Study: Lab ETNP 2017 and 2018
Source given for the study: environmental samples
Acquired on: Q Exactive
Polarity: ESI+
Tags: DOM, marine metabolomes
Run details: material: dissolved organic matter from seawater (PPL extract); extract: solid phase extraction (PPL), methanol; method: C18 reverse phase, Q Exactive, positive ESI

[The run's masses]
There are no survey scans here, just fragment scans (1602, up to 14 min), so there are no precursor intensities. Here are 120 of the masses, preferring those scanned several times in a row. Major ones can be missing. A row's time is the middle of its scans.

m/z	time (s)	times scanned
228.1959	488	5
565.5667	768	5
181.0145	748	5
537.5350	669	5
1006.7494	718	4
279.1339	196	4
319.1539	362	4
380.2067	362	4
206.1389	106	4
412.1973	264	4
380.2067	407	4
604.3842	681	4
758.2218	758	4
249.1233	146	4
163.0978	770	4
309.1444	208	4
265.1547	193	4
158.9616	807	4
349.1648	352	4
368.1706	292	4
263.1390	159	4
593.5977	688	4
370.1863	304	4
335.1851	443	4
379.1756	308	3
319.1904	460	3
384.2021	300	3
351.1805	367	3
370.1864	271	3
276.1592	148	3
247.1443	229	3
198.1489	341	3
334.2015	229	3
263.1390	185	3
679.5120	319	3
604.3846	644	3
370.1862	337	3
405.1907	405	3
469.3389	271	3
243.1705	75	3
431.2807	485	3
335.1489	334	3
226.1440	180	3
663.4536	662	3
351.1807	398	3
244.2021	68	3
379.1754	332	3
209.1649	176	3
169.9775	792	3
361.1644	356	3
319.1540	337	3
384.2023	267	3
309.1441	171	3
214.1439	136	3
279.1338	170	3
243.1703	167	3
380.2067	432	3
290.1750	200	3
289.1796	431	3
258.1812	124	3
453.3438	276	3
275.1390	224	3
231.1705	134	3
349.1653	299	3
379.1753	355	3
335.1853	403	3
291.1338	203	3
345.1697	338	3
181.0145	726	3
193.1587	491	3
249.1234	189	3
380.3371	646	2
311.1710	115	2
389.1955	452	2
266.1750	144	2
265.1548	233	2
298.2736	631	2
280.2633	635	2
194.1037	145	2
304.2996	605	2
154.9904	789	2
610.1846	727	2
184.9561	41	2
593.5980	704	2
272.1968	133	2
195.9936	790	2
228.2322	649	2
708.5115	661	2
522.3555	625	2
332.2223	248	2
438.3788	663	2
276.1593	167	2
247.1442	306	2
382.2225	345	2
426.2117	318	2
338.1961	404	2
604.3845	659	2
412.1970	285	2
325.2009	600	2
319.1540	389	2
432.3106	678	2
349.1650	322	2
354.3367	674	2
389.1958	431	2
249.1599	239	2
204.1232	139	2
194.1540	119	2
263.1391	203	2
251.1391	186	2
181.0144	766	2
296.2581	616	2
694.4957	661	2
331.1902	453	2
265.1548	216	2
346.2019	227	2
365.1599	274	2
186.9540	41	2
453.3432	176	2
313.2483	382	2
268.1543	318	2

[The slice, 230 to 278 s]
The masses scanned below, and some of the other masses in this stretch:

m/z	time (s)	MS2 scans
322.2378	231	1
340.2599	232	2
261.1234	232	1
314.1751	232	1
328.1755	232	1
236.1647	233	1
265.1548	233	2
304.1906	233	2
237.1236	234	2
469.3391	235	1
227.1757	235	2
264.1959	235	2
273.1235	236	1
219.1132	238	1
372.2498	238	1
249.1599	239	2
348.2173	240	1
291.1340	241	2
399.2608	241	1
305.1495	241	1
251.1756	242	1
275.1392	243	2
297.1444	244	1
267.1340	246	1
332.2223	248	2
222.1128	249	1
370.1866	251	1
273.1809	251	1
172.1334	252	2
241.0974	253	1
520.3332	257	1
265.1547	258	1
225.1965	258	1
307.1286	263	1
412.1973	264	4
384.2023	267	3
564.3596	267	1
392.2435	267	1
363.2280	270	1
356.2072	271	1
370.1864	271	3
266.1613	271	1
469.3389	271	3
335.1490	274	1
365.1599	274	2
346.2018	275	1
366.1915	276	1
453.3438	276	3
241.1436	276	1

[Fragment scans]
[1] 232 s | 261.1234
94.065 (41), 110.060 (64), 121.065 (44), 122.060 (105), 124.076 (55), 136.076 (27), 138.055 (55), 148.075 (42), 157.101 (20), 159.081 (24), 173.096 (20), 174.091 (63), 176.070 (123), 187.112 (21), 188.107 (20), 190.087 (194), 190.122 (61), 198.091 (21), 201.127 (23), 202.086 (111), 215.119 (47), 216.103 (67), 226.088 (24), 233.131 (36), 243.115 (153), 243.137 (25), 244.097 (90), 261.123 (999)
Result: Composition C14H17N2O3+; not identified further. Estimated probability 0.99.
Peak assignments:
- 261.123: C14H17N2O3+ (precursor)
- 244.097: C14H14NO3+
- 216.103: C13H14NO2+
- 215.119: C13H15N2O+
- 202.086: C12H12NO2+
- 198.091: C13H12NO+
- 190.122: C12H16NO+
- 190.087: C11H12NO2+
- 188.107: C12H14NO+
- 187.112: C13H15O+
- 176.070: C10H10NO2+
- 174.091: C11H12NO+
- 173.096: C12H13O+
- 159.081: C11H11O+
- 157.101: C12H13+
- 148.075: C9H10NO+
- 138.055: C7H8NO2+
- 136.076: C8H10NO+
- 124.076: C7H10NO+
- 122.060: C7H8NO+
- 121.065: C8H9O+
- 110.060: C6H8NO+
- 94.065: C6H8N+

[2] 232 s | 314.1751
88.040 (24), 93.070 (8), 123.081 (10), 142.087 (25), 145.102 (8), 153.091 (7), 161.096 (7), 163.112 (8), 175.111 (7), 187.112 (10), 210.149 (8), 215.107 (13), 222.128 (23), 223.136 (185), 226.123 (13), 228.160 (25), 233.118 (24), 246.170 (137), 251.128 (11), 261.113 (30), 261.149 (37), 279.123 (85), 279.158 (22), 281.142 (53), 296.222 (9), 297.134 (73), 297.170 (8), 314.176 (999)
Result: Low-mass fragments fit 142.087 C7H12NO2+, 123.081 C8H11O+, 88.040 C3H6NO2+. Formula: undetermined. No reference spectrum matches.

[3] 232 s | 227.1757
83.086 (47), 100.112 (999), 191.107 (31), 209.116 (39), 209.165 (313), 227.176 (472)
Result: Composition C12H23N2O2+; not identified further. Estimated probability 1.00.
Peak assignments:
- 227.176: C12H23N2O2+ (precursor)
- 209.165: C12H21N2O+
- 100.112: C6H14N+
- 83.086: C6H11+

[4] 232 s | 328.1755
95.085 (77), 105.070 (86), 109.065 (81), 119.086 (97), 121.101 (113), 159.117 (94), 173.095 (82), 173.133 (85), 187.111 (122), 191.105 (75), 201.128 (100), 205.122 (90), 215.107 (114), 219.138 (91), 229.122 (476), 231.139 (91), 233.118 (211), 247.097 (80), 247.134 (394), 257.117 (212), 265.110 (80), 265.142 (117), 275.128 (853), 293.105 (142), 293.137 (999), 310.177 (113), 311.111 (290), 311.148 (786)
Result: Ion C16H26NO6+, likely [M+NH4]+ of C16H22O6; structure open. Estimated probability 0.96.
Peak assignments:
- 311.148: C16H23O6+
- 293.137: C16H21O5+
- 275.128: C16H19O4+
- 265.142: C15H21O4+
- 257.117: C16H17O3+
- 247.097: C14H15O4+
- 233.118: C14H17O3+
- 229.122: C15H17O2+
- 219.138: C14H19O2+
- 215.107: C14H15O2+
- 205.122: C13H17O2+
- 201.128: C14H17O+
- 187.111: C13H15O+
- 173.133: C13H17+
- 173.095: C12H13O+
- 159.117: C12H15+
- 121.101: C9H13+
- 119.086: C9H11+
- 109.065: C7H9O+
- 105.070: C8H9+
- 95.085: C7H11+

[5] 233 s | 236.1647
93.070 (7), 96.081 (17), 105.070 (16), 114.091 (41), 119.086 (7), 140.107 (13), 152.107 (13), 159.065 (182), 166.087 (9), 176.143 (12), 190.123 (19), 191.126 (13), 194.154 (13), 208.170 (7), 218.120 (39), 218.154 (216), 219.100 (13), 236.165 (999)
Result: Composition C14H22NO2+; not identified further. Estimated probability 0.99.
Peak assignments:
- 236.165: C14H22NO2+ (precursor)
- 218.154: C14H20NO+
- 194.154: C12H20NO+
- 190.123: C12H16NO+
- 176.143: C12H18N+
- 166.087: C9H12NO2+
- 152.107: C9H14NO+
- 140.107: C8H14NO+
- 114.091: C6H12NO+
- 105.070: C8H9+
- 96.081: C6H10N+

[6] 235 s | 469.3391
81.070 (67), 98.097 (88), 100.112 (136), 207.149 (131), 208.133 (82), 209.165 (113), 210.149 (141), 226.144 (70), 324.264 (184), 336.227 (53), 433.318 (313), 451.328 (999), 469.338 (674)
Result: Ion C24H45N4O5+, likely [M+H]+ of C24H44N4O5; structure open. Estimated probability 0.96.
Peak assignments:
- 469.338: C24H45N4O5+ (precursor)
- 451.328: C24H43N4O4+
- 433.318: C24H41N4O3+
- 324.264: C18H34N3O2+
- 226.144: C12H20NO3+
- 210.149: C12H20NO2+
- 209.165: C12H21N2O+
- 208.133: C12H18NO2+
- 207.149: C12H19N2O+
- 100.112: C6H14N+
- 98.097: C6H12N+
- 81.070: C6H9+

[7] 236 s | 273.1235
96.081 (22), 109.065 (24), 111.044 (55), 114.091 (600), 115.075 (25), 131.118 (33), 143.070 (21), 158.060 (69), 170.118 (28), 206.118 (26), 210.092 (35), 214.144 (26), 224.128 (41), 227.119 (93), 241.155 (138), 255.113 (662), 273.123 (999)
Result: Composition C15H17N2O3+; not identified further. Estimated probability 1.00.
Peak assignments:
- 273.123: C15H17N2O3+ (precursor)
- 255.113: C15H15N2O2+
- 210.092: C14H12NO+
- 158.060: C10H8NO+
- 114.091: C6H12NO+
- 111.044: C6H7O2+

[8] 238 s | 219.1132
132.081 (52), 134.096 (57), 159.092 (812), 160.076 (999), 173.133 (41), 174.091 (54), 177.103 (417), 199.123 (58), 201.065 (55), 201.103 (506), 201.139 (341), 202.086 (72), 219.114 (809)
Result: Level 3: related to the [M+H]+ ion of C5:0 Serotonin, CCCCC(=O)NCCc1c[nH]c2ccc(O)cc12, with -C3H6 (-42.0470 Da). Formula C12H14N2O2, [M+H]+. The formula is firmer than the structure.
Peak assignments:
- 219.114: C12H15N2O2+ (precursor)
- 202.086: C12H12NO2+
- 201.103: C12H13N2O+
- 177.103: C10H13N2O+
- 160.076: C10H10NO+
- 159.092: C10H11N2+
- 132.081: C9H10N+

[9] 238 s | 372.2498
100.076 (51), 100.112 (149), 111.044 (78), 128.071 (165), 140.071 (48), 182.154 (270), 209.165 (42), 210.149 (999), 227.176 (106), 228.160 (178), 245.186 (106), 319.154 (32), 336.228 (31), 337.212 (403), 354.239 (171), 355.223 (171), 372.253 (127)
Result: Ion C18H34N3O5+, likely [M+H]+ of C18H33N3O5; structure open. Estimated probability 0.76. Likely class: Fatty Acyls.
Peak assignments:
- 372.253: C18H34N3O5+ (precursor)
- 355.223: C18H31N2O5+
- 354.239: C18H32N3O4+
- 337.212: C18H29N2O4+
- 245.186: C12H25N2O3+
- 228.160: C12H22NO3+
- 227.176: C12H23N2O2+
- 210.149: C12H20NO2+
- 209.165: C12H21N2O+
- 182.154: C11H20NO+
- 140.071: C7H10NO2+
- 128.071: C6H10NO2+
- 111.044: C6H7O2+
- 100.112: C6H14N+
- 100.076: C5H10NO+

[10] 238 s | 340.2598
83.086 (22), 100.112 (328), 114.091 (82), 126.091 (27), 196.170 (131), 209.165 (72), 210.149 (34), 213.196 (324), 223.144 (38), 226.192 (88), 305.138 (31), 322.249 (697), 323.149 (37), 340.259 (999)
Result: Ion C18H34N3O3+, likely [M+H]+ of C18H33N3O3; structure open. Estimated probability 0.92.
Chance of each structure for C18H33N3O3 [M+H]+:
- 17% O=C1CCCCCNC(=O)CCCCC(=O)NCCCCCCN1 (in silico)
- 12% O=C1CCCCCNC(=O)CCCCCNC(=O)CCCCCN1
- 71% something else
Peak assignments:
- 340.259: C18H34N3O3+ (precursor)
- 322.249: C18H32N3O2+
- 226.192: C12H24N3O+
- 223.144: C12H19N2O2+
- 213.196: C12H25N2O+
- 210.149: C12H20NO2+
- 209.165: C12H21N2O+
- 196.170: C12H22NO+
- 114.091: C6H12NO+
- 100.112: C6H14N+

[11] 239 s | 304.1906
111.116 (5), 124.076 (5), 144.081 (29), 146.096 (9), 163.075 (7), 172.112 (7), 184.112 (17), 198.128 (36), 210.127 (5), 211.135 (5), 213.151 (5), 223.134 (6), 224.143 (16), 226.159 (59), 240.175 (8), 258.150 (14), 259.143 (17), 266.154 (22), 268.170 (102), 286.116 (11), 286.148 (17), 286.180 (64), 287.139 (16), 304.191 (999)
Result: Composition C18H26NO3+; not identified further. Estimated probability 0.99.
Peak assignments:
- 304.191: C18H26NO3+ (precursor)
- 286.180: C18H24NO2+
- 268.170: C18H22NO+
- 258.150: C16H20NO2+
- 240.175: C17H22N+
- 226.159: C16H20N+
- 224.143: C16H18N+
- 223.134: C13H19O3+
- 210.127: C15H16N+
- 198.128: C14H16N+
- 184.112: C13H14N+
- 172.112: C12H14N+
- 163.075: C10H11O2+
- 146.096: C10H12N+
- 144.081: C10H10N+
- 124.076: C7H10NO+
- 111.116: C8H15+

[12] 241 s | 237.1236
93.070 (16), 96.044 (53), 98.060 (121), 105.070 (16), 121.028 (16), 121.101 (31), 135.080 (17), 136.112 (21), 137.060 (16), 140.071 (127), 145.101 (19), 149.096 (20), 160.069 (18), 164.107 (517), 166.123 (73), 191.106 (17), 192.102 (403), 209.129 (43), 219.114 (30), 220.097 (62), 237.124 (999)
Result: Composition C12H17N2O3+; not identified further. Estimated probability 1.00.
Peak assignments:
- 237.124: C12H17N2O3+ (precursor)
- 220.097: C12H14NO3+
- 219.114: C12H15N2O2+
- 209.129: C11H17N2O2+
- 192.102: C11H14NO2+
- 166.123: C10H16NO+
- 164.107: C10H14NO+
- 140.071: C7H10NO2+
- 136.112: C9H14N+
- 121.101: C9H13+
- 98.060: C5H8NO+
- 96.044: C5H6NO+

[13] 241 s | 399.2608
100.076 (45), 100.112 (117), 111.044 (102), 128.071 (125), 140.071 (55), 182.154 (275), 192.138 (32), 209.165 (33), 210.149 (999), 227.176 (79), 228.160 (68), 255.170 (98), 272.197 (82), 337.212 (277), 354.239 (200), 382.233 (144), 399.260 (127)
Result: Ion C19H35N4O5+, likely [M+H]+ of C19H34N4O5; structure open. Estimated probability 0.89. Likely class: Carboxylic acids and derivatives.
Peak assignments:
- 399.260: C19H35N4O5+ (precursor)
- 382.233: C19H32N3O5+
- 354.239: C18H32N3O4+
- 337.212: C18H29N2O4+
- 272.197: C13H26N3O3+
- 255.170: C13H23N2O3+
- 228.160: C12H22NO3+
- 227.176: C12H23N2O2+
- 210.149: C12H20NO2+
- 182.154: C11H20NO+
- 140.071: C7H10NO2+
- 128.071: C6H10NO2+
- 111.044: C6H7O2+
- 100.112: C6H14N+
- 100.076: C5H10NO+

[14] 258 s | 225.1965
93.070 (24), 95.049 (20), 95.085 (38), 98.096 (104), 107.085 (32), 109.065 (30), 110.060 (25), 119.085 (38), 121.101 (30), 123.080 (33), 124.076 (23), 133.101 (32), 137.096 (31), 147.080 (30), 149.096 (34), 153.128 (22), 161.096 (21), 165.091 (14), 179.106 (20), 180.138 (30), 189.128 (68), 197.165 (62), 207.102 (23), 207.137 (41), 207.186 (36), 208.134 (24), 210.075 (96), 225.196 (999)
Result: Neutral losses: H2O to 207.186, C2H4 to 197.165, C2H7N to 180.138. Low-mass fragments fit 153.128 C10H17O+, 137.096 C9H13O+, 124.076 C7H10NO+, 123.080 C8H11O+, 121.101 C9H13+, 110.060 C6H8NO+, 109.065 C7H9O+, 107.085 C8H11+, 98.096 C6H12N+, 95.085 C7H11+, 95.049 C6H7O+, 93.070 C7H9+. Formula: undetermined. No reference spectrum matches.

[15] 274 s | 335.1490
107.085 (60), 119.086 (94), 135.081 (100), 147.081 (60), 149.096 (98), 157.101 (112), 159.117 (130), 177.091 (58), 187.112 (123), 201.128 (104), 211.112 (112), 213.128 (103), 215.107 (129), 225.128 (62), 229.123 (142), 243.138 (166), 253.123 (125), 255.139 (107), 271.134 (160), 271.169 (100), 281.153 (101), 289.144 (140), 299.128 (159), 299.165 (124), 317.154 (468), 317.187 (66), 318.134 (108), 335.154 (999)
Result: Neutral losses: 2 H2O to 299.128, CH2O2 to 289.144, CH2O2 + H2O to 271.134, C6H8O6 to 159.117. Low-mass fragments fit 159.117 C12H15+, 157.101 C12H13+, 149.096 C10H13O+, 135.081 C9H11O+, 119.086 C9H11+, 107.085 C8H11+. Formula: undetermined. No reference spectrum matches.

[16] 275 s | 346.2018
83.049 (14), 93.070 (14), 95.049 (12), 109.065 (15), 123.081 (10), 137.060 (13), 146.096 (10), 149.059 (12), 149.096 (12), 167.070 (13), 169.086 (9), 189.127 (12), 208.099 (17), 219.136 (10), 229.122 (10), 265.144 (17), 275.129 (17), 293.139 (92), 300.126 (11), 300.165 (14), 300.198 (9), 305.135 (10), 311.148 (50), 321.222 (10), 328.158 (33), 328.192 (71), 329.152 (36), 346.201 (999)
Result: Ion formula probably C20H28NO4+.

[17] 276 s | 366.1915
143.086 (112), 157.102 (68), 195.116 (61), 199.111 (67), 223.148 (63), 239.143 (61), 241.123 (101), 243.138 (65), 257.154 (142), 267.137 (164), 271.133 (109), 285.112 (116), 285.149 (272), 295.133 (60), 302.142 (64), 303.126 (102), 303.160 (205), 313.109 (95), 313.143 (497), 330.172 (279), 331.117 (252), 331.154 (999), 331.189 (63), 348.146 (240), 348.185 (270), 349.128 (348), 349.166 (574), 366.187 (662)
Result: Neutral losses: H2O + NH3 to 331.154. Low-mass fragments fit 157.102 C12H13+, 143.086 C11H11+. Formula: undetermined. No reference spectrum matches.

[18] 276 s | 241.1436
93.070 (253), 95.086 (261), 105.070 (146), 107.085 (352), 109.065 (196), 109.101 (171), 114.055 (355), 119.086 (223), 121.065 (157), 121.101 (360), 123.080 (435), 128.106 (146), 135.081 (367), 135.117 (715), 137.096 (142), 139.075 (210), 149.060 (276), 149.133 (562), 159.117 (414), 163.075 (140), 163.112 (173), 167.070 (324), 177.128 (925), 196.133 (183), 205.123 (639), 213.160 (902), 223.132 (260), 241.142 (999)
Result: Neutral losses: H2O to 223.132, 2 H2O to 205.123, CH2O2 + H2O to 177.128, C6H10O4 to 95.086. Low-mass fragments fit 167.070 C9H11O3+, 163.112 C11H15O+, 149.133 C11H17+, 139.075 C8H11O2+, 137.096 C9H13O+, 135.117 C10H15+, 135.081 C9H11O+, 123.080 C8H11O+, 121.101 C9H13+, 121.065 C8H9O+, 119.086 C9H11+, 109.101 C8H13+, 109.065 C7H9O+, 107.085 C8H11+, 105.070 C8H9+, 95.086 C7H11+, 93.070 C7H9+. Formula: undetermined. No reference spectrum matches.

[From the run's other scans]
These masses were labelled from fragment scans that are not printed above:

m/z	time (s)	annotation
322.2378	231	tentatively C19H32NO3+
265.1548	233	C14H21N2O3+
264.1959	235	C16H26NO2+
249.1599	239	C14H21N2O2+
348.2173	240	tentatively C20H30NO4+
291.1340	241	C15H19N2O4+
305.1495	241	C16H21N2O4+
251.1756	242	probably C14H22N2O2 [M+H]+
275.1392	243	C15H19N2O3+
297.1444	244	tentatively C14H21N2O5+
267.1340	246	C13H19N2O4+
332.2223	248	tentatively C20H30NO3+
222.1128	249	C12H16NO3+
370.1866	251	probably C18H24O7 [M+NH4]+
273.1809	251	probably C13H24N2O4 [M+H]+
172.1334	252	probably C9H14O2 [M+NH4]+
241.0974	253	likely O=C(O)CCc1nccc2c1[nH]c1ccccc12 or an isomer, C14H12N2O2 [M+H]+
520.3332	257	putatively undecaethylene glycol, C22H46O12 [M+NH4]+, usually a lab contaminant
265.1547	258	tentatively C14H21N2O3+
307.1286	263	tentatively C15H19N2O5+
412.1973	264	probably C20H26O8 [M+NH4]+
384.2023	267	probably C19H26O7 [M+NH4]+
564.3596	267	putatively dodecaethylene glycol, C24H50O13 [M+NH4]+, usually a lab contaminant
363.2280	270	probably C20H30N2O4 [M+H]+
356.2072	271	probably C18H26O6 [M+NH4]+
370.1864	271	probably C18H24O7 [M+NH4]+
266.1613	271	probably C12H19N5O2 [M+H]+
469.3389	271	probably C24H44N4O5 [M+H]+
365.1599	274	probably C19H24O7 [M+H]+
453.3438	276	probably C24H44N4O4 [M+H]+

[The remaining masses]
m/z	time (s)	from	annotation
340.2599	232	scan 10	probably C18H33N3O3 [M+H]+
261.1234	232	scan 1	C14H17N2O3+
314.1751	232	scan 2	unlabelled
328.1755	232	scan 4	probably C16H22O6 [M+NH4]+
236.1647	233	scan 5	C14H22NO2+
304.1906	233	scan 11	C18H26NO3+
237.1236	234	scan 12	C12H17N2O3+
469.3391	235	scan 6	probably C24H44N4O5 [M+H]+
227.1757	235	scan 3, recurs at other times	C12H23N2O2+ (perhaps background, or a peak's tail)
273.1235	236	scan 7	C15H17N2O3+
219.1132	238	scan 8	probably C12H14N2O2 [M+H]+
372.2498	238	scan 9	probably C18H33N3O5 [M+H]+
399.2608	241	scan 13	probably C19H34N4O5 [M+H]+
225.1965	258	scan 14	unlabelled
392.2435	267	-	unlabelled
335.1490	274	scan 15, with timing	probably [M+H-H2O]+ of the molecule that gives 370.1864 (C18H24O7)
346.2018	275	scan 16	tentatively C20H28NO4+
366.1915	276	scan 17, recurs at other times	unlabelled (perhaps background, or a peak's tail)
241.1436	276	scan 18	unlabelled

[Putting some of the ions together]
- At 271 s, 2 masses probably come from one molecule, C18H24O7: 370.1864 [M+NH4]+ and 335.1490 [M+H-H2O]+.